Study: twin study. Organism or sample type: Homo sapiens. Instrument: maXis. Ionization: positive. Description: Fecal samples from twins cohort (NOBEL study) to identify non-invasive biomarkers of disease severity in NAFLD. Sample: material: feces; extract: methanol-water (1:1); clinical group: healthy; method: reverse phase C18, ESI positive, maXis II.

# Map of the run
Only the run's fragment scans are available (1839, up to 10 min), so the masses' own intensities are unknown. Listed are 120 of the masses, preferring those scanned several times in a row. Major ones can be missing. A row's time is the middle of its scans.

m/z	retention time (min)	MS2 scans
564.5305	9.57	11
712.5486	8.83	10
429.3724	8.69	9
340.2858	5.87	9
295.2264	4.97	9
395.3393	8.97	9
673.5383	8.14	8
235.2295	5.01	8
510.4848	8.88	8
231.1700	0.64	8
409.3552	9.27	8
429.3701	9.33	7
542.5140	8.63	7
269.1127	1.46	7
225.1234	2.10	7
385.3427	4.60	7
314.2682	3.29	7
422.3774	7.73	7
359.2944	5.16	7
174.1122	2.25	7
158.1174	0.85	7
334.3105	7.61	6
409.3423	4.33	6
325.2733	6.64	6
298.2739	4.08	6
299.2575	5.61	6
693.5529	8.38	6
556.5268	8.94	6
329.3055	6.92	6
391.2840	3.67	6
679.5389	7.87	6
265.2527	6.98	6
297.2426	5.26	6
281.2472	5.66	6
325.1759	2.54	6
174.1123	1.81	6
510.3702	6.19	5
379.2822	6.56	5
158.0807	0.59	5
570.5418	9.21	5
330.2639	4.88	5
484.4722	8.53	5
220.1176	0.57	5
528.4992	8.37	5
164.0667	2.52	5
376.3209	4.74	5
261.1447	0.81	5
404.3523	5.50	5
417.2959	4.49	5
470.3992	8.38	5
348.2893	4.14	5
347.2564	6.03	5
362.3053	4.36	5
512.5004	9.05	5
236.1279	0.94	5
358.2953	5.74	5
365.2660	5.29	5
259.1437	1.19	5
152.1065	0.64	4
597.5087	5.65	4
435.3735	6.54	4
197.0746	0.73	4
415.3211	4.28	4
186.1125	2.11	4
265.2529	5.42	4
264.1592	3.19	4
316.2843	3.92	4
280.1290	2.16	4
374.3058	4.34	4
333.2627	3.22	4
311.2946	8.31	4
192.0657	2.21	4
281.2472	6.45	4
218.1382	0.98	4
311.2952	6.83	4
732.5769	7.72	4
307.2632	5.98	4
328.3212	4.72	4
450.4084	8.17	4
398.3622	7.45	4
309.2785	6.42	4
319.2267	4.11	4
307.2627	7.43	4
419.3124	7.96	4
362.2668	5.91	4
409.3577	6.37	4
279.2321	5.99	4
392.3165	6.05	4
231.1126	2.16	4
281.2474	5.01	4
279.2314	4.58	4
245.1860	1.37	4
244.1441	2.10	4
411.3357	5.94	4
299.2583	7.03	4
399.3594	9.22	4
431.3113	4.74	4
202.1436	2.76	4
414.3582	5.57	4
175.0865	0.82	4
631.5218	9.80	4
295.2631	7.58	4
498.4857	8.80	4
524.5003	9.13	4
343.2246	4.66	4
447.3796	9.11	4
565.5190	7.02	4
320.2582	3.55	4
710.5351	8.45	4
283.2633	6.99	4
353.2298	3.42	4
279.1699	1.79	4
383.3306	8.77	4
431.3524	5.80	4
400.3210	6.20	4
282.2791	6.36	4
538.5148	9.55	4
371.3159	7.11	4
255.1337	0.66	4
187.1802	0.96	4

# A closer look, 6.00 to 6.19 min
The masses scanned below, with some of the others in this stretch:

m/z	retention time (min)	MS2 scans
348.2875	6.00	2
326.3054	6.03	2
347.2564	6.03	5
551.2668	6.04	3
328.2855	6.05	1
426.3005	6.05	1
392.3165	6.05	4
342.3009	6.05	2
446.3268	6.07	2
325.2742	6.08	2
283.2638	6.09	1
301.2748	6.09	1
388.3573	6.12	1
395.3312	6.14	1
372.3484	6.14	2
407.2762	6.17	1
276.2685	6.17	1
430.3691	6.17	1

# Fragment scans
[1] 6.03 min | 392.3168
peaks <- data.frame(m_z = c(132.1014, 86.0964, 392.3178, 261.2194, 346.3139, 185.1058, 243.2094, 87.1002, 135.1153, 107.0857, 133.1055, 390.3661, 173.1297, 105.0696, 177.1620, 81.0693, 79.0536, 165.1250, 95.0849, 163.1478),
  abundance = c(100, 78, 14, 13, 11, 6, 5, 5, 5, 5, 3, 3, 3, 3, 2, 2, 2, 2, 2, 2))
Ion C24H42NO3+, likely [M+H]+ of C24H41NO3; structure open. Confidence 0.98. Class: Carboxylic acids and derivatives.
Peaks: 86.0964 C5H12N+; 107.0857 C8H11+; 132.1014 C6H14NO2+; 243.2094 C18H27+ (C6H15NO3 lost); 261.2194 C18H29O+ (C6H13NO2 lost); 392.3178 C24H42NO3+ (precursor)

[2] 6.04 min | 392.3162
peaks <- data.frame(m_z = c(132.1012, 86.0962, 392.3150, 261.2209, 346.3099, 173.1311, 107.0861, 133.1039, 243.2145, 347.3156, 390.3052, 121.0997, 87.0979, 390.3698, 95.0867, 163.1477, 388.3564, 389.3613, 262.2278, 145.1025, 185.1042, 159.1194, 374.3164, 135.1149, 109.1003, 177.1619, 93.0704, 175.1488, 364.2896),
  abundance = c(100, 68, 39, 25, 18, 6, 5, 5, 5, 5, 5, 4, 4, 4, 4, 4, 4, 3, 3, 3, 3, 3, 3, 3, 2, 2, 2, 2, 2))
Ion C24H42NO3+, likely [M+H]+ of C24H41NO3; structure open. Confidence 0.97. Class: Carboxylic acids and derivatives.
Peaks: 86.0962 C5H12N+; 107.0861 C8H11+; 132.1012 C6H14NO2+; 173.1311 C13H17+; 261.2209 C18H29O+ (C6H13NO2 lost); 346.3099 C23H40NO+ (CH2O2 lost); 392.3150 C24H42NO3+ (precursor)

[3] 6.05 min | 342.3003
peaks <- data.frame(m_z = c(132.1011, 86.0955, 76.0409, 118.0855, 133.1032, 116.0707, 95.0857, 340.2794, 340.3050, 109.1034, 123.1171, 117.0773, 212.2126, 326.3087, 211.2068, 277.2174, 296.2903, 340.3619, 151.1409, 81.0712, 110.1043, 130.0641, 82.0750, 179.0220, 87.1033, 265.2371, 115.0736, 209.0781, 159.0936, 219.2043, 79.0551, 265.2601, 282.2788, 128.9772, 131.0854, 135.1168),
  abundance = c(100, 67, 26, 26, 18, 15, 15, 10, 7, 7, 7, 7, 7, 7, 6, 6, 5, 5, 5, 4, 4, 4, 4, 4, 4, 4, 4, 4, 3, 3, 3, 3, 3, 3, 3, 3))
Ion C20H40NO3+, likely [M+H]+ of C20H39NO3; structure open. Confidence 0.93. Class: Carboxylic acids and derivatives.
Peaks: 86.0955 C5H12N+; 95.0857 C7H11+; 116.0707 C5H10NO2+; 118.0855 C5H12NO2+; 123.1171 C9H15+; 132.1011 C6H14NO2+

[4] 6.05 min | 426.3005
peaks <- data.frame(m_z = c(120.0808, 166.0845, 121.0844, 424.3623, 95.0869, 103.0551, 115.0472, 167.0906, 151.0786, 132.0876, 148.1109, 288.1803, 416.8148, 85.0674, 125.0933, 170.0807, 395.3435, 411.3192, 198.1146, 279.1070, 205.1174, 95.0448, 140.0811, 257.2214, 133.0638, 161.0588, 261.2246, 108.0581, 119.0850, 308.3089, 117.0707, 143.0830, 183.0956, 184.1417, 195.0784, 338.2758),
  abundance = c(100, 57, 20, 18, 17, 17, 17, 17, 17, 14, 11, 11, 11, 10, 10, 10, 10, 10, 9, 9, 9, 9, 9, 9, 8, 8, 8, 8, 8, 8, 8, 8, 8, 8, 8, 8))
Likely the lipid FA 18:3 amide of phenylalanine (C27H39NO3, [M+H]+). Much of the strong signal is not assigned to this ion.

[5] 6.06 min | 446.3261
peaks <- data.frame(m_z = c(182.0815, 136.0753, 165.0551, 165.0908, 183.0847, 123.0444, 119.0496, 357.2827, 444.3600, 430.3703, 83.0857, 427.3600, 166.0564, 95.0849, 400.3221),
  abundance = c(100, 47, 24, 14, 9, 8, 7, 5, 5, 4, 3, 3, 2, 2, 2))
Composition C27H44NO4+; not identified further. Confidence 1.00. Class: Carboxylic acids and derivatives.
Peaks: 119.0496 C8H7O+; 123.0444 C7H7O2+; 136.0753 C8H10NO+; 165.0551 C9H9O3+; 165.0908 C10H13O2+; 182.0815 C9H12NO3+

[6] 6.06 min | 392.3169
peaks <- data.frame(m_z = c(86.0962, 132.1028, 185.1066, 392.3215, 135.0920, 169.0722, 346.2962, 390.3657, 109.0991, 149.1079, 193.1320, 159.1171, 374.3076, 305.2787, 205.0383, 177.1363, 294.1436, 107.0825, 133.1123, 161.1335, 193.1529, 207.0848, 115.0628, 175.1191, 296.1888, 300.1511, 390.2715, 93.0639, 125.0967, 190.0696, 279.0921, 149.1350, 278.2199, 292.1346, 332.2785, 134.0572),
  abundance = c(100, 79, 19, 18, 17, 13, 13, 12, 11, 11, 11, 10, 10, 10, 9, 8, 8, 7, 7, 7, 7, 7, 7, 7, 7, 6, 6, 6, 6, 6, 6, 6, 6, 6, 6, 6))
A weak lead: FA 18:3 amide of leucine, C24H41NO3, [M+H]+.

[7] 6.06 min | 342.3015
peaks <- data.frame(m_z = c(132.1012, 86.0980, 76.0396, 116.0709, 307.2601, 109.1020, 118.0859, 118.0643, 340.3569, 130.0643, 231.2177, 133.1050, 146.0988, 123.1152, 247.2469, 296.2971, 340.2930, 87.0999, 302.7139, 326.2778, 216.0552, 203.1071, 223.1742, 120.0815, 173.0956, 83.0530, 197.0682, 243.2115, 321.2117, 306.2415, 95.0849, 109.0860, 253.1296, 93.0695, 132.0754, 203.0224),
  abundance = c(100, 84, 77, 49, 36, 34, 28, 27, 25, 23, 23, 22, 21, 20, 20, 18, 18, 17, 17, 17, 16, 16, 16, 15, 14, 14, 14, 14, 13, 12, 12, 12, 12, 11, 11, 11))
[M+H]+ of C20H39NO3; a weak lead is Leu-C14:0, CCCCCCCCCCCCCC(=O)NC(CC(C)C)C(=O)O or something close to it.

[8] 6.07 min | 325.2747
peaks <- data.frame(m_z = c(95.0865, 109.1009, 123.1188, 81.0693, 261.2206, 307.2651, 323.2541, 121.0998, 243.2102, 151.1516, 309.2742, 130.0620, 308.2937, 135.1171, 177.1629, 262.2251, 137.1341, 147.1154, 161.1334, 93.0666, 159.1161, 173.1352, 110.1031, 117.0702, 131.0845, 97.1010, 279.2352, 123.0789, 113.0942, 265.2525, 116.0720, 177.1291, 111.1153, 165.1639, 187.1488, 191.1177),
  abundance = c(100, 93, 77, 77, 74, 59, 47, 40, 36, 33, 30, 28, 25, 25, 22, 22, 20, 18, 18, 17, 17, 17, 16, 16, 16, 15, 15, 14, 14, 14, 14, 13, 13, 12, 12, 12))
Composition C20H37O3+; not identified further. A better scan would help confirm this.

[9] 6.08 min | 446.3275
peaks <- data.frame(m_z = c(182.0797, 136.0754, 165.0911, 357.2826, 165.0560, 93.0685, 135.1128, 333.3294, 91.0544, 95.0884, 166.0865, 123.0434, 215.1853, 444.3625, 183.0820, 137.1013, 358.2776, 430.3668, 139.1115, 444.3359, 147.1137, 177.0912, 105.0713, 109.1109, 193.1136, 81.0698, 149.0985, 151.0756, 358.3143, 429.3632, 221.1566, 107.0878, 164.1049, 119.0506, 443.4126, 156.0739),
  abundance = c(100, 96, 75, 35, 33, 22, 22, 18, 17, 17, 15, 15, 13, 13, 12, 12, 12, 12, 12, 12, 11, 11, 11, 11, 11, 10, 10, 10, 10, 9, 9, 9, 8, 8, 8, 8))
Composition C27H44NO4+; not identified further. Confidence 0.98.
Peaks: 81.0698 C6H9+; 91.0544 C7H7+; 123.0434 C7H7O2+; 136.0754 C8H10NO+; 139.1115 C9H15O+; 151.0756 C9H11O2+; 165.0560 C12H7N+•; 165.0911 C10H13O2+; 166.0865 C9H12NO2+; 177.0912 C11H13O2+; 182.0797 C9H12NO3+

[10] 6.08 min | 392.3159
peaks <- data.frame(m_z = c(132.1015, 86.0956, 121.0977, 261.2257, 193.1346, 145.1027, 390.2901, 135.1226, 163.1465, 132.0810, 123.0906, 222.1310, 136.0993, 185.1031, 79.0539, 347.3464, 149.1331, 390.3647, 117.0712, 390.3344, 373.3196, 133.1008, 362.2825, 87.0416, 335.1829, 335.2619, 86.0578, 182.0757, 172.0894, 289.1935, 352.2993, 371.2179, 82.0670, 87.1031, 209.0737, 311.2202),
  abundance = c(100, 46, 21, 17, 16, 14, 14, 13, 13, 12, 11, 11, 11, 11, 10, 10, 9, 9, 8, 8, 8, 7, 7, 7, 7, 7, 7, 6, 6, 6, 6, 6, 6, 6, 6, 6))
Likely the lipid FA 18:3 amide of leucine (C24H41NO3, [M+H]+). Confidence 0.74.
Peaks: 79.0539 C6H7+; 86.0956 C5H12N+; 132.0810 C9H10N+; 132.1015 C6H14NO2+; 133.1008 C10H13+; 149.1331 C11H17+

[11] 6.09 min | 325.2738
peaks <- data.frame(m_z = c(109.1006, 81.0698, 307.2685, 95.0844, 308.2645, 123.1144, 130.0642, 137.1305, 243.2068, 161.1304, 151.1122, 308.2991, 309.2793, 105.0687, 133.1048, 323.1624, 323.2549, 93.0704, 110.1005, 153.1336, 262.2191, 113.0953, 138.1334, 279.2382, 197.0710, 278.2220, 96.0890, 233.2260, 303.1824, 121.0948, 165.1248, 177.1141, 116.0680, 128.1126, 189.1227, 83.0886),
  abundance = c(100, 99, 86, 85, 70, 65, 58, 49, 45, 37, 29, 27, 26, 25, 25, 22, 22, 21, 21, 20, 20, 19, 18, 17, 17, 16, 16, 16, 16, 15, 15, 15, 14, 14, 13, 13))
Composition C20H37O3+; not identified further. Much of the strong signal is not assigned to this ion.

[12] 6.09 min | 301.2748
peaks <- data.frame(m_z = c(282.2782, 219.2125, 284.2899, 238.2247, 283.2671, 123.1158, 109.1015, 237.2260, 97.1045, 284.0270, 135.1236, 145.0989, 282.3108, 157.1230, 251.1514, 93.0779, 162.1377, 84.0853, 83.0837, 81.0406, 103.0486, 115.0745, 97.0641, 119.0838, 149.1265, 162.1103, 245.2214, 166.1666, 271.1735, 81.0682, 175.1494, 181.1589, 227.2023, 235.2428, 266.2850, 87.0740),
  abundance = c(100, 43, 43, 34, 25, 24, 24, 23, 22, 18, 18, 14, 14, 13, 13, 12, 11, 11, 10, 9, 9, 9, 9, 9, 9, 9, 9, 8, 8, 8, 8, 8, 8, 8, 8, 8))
Ion formula probably C18H37O3+. Much of the strong signal is not assigned to this ion.

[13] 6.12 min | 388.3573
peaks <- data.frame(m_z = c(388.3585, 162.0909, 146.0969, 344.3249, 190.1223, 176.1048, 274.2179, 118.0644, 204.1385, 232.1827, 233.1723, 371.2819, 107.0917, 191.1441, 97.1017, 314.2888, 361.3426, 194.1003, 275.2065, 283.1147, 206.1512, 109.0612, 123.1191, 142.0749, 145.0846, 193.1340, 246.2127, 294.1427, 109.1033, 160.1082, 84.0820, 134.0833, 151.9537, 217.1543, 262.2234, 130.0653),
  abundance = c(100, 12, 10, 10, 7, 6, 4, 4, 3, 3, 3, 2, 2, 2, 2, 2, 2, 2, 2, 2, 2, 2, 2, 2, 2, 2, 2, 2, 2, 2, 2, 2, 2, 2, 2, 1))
Ion formula probably C26H46NO+.

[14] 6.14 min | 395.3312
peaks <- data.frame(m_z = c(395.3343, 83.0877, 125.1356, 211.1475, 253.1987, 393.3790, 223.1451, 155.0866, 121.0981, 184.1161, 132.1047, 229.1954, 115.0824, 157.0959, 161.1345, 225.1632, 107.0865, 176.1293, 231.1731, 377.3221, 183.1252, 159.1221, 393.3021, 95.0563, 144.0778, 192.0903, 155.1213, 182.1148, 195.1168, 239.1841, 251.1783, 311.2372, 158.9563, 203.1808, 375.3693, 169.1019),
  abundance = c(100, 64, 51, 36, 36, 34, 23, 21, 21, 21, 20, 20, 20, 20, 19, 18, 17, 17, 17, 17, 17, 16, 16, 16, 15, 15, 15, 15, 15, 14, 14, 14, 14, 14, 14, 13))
Losses from the precursor: H2O to 377.3221. Low-mass fragments fit 169.1019 C13H13+.

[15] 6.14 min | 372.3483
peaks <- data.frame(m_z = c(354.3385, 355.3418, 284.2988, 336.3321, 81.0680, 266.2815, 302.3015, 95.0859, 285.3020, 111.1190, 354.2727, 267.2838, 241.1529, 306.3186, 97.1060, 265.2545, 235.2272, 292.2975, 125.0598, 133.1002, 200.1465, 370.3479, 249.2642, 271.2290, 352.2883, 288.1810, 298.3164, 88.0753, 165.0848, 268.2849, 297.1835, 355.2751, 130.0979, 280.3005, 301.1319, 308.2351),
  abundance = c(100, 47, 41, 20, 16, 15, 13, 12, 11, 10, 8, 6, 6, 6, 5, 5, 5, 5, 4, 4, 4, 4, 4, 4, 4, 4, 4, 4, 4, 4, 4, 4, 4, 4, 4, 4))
Ion formula probably C22H46NO3+. A better scan would help confirm this.

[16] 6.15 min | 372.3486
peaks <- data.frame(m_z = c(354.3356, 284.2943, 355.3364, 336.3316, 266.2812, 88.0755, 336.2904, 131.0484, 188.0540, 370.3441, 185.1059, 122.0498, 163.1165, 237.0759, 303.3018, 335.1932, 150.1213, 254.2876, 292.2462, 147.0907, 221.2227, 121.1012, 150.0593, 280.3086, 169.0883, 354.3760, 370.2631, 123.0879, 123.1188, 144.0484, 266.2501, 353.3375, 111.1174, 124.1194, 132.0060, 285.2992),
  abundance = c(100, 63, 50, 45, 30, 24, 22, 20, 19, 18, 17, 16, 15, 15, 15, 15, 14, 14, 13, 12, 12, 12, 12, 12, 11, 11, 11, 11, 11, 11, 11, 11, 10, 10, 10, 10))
A weak lead: Cer 22:0;O2, C22H45NO3, [M+H]+. Much of the strong signal is not assigned to this ion.

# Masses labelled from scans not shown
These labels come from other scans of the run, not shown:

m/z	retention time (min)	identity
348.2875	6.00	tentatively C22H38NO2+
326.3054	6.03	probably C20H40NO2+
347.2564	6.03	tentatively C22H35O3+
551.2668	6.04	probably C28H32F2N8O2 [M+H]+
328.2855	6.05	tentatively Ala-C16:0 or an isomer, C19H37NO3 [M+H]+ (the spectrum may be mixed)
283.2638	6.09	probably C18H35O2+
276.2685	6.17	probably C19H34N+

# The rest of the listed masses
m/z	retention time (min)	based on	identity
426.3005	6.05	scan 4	likely FA 18:3 amide of phenylalanine, C27H39NO3 [M+H]+ (the spectrum may be mixed)
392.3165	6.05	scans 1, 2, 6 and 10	likely FA 18:3 amide of leucine, C24H41NO3 [M+H]+
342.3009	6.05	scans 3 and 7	tentatively Leu-C14:0 or an isomer, C20H39NO3 [M+H]+
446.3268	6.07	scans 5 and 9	C27H44NO4+
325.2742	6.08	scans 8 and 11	probably C20H37O3+
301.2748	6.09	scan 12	tentatively C18H37O3+ (the spectrum may be mixed)
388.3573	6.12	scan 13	tentatively C26H46NO+
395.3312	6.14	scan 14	unassigned
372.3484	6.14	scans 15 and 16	tentatively Cer 22:0;O2, C22H45NO3 [M+H]+ (the spectrum may be mixed)
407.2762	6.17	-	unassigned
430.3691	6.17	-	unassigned